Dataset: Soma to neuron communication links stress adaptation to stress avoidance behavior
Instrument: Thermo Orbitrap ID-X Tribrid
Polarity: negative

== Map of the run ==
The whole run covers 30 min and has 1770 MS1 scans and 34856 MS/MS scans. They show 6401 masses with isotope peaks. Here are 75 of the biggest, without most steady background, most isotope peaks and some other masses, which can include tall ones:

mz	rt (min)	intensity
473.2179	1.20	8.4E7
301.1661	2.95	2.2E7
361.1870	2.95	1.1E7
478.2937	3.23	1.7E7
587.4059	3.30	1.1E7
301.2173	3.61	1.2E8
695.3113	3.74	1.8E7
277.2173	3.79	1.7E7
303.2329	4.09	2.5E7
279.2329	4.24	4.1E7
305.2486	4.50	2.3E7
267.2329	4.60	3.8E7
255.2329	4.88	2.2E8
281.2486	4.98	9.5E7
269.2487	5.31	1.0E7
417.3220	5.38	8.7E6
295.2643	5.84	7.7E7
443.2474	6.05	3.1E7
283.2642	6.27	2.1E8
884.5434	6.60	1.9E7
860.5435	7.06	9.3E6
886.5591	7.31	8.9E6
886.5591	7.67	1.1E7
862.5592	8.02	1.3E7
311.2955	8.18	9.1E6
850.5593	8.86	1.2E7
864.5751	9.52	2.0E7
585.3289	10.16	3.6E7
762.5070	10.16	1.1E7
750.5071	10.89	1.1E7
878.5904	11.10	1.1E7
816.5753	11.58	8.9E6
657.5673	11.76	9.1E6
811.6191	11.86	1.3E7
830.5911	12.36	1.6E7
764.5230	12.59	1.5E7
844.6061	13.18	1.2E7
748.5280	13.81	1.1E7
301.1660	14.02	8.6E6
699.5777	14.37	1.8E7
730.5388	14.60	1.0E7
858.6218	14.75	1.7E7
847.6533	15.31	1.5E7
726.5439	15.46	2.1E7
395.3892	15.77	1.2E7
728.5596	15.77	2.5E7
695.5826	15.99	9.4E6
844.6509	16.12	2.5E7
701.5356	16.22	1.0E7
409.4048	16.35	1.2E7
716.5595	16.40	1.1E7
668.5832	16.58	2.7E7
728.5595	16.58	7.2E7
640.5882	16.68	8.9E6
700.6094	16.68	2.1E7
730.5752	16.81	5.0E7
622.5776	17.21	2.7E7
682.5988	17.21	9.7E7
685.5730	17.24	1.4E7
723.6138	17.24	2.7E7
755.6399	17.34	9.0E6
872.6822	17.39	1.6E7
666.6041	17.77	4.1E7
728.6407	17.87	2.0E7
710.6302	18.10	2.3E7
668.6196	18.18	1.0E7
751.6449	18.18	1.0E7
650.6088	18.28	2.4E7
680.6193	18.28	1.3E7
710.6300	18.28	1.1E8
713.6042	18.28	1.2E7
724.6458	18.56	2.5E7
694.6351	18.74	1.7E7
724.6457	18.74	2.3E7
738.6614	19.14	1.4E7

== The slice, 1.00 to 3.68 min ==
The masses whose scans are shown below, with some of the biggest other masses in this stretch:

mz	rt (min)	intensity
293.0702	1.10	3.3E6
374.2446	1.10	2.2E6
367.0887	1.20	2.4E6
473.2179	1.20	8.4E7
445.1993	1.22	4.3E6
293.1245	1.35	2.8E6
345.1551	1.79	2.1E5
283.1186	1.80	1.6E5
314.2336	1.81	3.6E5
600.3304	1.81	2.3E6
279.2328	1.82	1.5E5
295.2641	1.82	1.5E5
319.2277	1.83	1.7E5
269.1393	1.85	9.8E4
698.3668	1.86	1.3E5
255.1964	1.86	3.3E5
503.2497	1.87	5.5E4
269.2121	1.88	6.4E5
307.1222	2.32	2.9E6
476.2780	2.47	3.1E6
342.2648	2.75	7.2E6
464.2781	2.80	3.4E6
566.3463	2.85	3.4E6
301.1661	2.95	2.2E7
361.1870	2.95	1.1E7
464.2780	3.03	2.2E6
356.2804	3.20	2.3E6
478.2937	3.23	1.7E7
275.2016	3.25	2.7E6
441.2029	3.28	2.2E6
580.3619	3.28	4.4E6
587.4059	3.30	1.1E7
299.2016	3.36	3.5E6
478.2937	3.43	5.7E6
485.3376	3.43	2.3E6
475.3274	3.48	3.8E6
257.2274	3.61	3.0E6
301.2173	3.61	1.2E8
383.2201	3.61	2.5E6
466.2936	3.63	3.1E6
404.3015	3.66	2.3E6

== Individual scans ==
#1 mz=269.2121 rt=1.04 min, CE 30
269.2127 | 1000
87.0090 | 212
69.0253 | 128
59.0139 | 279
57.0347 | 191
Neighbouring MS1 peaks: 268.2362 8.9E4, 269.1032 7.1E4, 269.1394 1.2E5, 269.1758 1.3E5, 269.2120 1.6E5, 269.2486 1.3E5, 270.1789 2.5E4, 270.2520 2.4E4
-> The ion is C16H29O3-. Confidence 0.98.
Peaks:
  269.2127: C16H29O3- precursor
  87.0090: C3H3O3- loss of C13H26
  59.0139: C2H3O2-
  57.0347: C3H5O-

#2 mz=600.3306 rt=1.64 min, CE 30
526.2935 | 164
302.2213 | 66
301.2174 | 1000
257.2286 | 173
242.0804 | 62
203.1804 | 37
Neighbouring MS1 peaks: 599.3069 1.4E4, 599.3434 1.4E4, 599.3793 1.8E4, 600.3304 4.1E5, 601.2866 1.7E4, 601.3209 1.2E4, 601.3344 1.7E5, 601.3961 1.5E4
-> A weak lead: LPC 20:5, C28H48NO7P, [M+CH3COO]-. Confidence 0.52.
Peaks:
  526.2935: C27H45NO7P- loss of C3H6O2
  301.2174: C20H29O2-
  242.0804: C7H17NO6P-

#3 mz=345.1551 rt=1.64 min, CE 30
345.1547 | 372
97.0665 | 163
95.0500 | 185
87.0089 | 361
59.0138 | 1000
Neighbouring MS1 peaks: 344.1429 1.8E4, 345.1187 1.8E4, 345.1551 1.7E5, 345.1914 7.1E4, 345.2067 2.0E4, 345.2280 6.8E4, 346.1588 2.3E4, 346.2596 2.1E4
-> Tentative composition C16H25O8-. Confidence 0.81. The spectrum may be mixed.
Peaks:
  345.1547: C16H25O8- precursor
  97.0665: C6H9O-
  95.0500: C6H7O-
  87.0089: C3H3O3-
  59.0138: C2H3O2-

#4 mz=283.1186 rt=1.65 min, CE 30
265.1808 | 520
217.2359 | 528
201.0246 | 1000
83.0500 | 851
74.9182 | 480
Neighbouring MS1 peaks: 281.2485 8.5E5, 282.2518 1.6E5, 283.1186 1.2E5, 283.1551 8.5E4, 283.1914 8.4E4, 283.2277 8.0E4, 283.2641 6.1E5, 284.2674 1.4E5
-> Tentative composition C14H19O6-. This scan alone may not settle the call. The spectrum may be mixed.

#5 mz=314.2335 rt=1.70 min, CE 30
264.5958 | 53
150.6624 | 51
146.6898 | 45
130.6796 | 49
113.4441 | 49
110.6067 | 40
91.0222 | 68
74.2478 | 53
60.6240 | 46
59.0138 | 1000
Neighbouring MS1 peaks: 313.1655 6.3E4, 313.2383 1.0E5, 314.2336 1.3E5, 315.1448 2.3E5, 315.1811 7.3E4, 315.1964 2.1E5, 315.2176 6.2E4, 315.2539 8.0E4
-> Tentative composition C17H32NO4-. This scan alone may not settle the call. Confidence 0.88.
Peaks:
  59.0138: C2H3O2-

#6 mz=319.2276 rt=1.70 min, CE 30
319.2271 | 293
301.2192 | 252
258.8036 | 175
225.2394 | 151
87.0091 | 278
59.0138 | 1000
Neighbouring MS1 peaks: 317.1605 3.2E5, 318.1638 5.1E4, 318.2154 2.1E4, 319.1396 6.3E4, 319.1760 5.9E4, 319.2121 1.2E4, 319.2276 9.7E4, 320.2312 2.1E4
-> C20H31O3-; most likely C20H32O3 as [M-H]-. No structure assigned. Confidence 0.72. The spectrum may be mixed.
Peaks:
  319.2271: C20H31O3- precursor
  87.0091: C3H3O3-
  59.0138: C2H3O2-

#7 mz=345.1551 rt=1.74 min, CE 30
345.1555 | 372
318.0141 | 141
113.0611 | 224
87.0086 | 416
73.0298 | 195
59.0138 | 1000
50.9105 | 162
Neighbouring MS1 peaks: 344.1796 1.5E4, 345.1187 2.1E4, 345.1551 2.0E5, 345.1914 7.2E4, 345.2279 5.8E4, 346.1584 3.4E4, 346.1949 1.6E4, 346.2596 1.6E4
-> The ion is C16H25O8-. Confidence 0.97.
Peaks:
  345.1555: C16H25O8- precursor
  113.0611: C6H9O2-
  87.0086: C3H3O3-
  73.0298: C3H5O2-
  59.0138: C2H3O2-

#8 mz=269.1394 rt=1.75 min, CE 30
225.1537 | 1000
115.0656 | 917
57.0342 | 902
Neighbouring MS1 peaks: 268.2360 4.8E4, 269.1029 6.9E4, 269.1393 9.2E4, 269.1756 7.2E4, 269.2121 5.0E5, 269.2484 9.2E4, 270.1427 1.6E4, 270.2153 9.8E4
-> Tentative composition C14H21O5-. This scan alone may not settle the call. The spectrum may be mixed.

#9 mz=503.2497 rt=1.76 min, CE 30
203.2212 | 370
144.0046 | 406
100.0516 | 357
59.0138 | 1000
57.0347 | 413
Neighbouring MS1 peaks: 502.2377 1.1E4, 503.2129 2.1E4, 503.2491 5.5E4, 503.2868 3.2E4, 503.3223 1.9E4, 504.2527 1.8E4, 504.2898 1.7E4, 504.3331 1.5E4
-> Tentative composition C24H39O11-. This ion alone may not settle the call. Confidence 0.66. The spectrum may be mixed.
Peaks:
  59.0138: C2H3O2-
  57.0347: C3H5O-

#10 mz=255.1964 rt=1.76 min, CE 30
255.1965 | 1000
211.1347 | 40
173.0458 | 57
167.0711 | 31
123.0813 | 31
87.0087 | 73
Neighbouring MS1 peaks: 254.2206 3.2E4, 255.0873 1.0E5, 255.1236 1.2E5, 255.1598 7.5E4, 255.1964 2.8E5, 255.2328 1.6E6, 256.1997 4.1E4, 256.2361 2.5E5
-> Tentative composition C15H27O3-. Confidence 0.73. The spectrum may be mixed.
Peaks:
  255.1965: C15H27O3- precursor
  211.1347: C12H19O3- loss of C3H8
  123.0813: C8H11O- loss of C7H16O2
  87.0087: C3H3O3- loss of C12H24

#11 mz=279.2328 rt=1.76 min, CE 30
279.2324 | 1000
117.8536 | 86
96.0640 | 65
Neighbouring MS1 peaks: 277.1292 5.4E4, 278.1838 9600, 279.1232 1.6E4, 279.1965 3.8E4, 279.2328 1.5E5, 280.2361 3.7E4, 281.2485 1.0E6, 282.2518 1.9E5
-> Tentative composition C18H31O2-. This ion alone may not settle the call.

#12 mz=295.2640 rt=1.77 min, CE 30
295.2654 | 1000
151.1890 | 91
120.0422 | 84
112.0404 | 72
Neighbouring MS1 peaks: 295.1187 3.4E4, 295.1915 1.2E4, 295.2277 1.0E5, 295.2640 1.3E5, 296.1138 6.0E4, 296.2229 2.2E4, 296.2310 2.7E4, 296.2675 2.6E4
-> Tentative composition C19H35O2-. The spectrum may be mixed.

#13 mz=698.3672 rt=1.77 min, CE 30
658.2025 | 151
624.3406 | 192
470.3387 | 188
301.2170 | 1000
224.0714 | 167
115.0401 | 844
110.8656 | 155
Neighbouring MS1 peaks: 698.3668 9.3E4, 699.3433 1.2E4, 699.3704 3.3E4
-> Tentative formulas, best first: C35H57NO11P- 0.86. If right, neutral C35H58NO11P, [M-H]-. Under C35H57NO11P-: fragment formulas: 301.2170 C20H29O2-, 224.0714 C14H10NO2-, 115.0401 C5H7O3-.

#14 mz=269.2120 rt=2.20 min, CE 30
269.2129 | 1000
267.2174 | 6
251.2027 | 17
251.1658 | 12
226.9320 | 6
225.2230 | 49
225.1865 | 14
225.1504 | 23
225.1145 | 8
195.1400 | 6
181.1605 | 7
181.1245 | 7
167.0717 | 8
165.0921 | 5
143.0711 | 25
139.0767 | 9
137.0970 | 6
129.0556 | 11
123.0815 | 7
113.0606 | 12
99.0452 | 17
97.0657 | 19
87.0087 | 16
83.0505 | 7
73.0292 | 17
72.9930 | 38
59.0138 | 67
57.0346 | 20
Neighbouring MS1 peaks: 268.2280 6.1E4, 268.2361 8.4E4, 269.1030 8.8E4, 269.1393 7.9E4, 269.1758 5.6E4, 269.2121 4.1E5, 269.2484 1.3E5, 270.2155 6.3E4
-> C16H29O3-; most likely C16H30O3 as [M-H]-. No structure assigned. Confidence 0.87.
Peaks:
  269.2129: C16H29O3- precursor
  225.2230: C15H29O- loss of CO2
  225.1865: C14H25O2- loss of C2H4O
  225.1504: C13H21O3- loss of C3H8
  195.1400: C12H19O2- loss of C4H10O
  181.1605: C12H21O- loss of C4H8O2
  143.0711: C7H11O3- loss of C9H18
  139.0767: C8H11O2- loss of C8H18O
  137.0970: C9H13O- loss of C7H16O2
  129.0556: C6H9O3- loss of C10H20
  123.0815: C8H11O- loss of C8H18O2
  113.0606: C6H9O2- loss of C10H20O
  99.0452: C5H7O2- loss of C11H22O
  97.0657: C6H9O- loss of C10H20O2
  87.0087: C3H3O3- loss of C13H26
  83.0505: C5H7O- loss of C11H22O2
  73.0292: C3H5O2- loss of C13H24O
  72.9930: C2HO3- loss of C14H28
  59.0138: C2H3O2-
  57.0346: C3H5O-

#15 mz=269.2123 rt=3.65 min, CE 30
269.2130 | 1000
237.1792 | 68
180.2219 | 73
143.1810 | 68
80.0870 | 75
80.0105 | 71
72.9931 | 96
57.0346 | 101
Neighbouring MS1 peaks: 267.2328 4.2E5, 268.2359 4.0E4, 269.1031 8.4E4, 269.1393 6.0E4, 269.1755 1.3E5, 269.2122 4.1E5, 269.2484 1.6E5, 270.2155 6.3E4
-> Tentative composition C16H29O3-. This scan alone may not settle the call. The spectrum may be mixed.

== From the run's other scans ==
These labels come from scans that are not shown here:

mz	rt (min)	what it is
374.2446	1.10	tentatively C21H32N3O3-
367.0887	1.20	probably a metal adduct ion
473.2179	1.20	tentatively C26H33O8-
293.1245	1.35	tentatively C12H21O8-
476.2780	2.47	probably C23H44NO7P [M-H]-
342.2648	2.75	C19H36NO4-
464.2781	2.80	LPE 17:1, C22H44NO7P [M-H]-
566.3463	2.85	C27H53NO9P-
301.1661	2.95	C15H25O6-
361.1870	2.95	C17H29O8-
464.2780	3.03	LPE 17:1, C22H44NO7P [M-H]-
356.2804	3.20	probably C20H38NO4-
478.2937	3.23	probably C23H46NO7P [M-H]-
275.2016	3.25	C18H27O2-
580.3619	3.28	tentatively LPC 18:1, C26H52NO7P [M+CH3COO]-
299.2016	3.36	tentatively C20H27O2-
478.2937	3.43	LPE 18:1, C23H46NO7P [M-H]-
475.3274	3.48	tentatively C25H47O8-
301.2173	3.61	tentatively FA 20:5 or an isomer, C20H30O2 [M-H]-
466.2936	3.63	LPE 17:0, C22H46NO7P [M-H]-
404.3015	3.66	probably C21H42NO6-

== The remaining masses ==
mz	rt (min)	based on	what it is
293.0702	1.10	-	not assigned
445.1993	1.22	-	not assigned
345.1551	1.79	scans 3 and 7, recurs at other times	tentatively C16H25O8- (the spectrum may be mixed) (perhaps background, or a peak's tail)
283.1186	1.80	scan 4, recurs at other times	tentatively C14H19O6- (the spectrum may be mixed) (perhaps background, or a peak's tail)
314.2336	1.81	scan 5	tentatively C17H32NO4-
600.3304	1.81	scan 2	tentatively LPC 20:5, C28H48NO7P [M+CH3COO]-
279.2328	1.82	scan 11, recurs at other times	tentatively C18H31O2- (perhaps background, or a peak's tail)
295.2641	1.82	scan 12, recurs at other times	tentatively C19H35O2- (the spectrum may be mixed) (perhaps background, or a peak's tail)
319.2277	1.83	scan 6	probably C20H32O3 [M-H]- (the spectrum may be mixed)
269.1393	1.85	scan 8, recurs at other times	tentatively C14H21O5- (the spectrum may be mixed) (perhaps background, or a peak's tail)
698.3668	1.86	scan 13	not assigned
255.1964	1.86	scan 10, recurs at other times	tentatively C15H27O3- (the spectrum may be mixed) (perhaps background, or a peak's tail)
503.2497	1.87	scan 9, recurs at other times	tentatively C24H39O11- (the spectrum may be mixed) (perhaps background, or a peak's tail)
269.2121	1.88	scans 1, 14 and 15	probably C16H30O3 [M-H]-
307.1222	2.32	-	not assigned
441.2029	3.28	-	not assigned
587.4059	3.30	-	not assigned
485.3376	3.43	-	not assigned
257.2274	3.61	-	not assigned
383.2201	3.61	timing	probably [M-H+CH3COONa]- of the molecule that gives 301.2173 (tentatively FA 20:5 or an isomer)

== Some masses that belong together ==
- At 3.61 min, 2 masses probably come from one molecule, tentatively FA 20:5 or an isomer (C20H30O2): 301.2173 [M-H]- and 383.2201 [M-H+CH3COONa]-.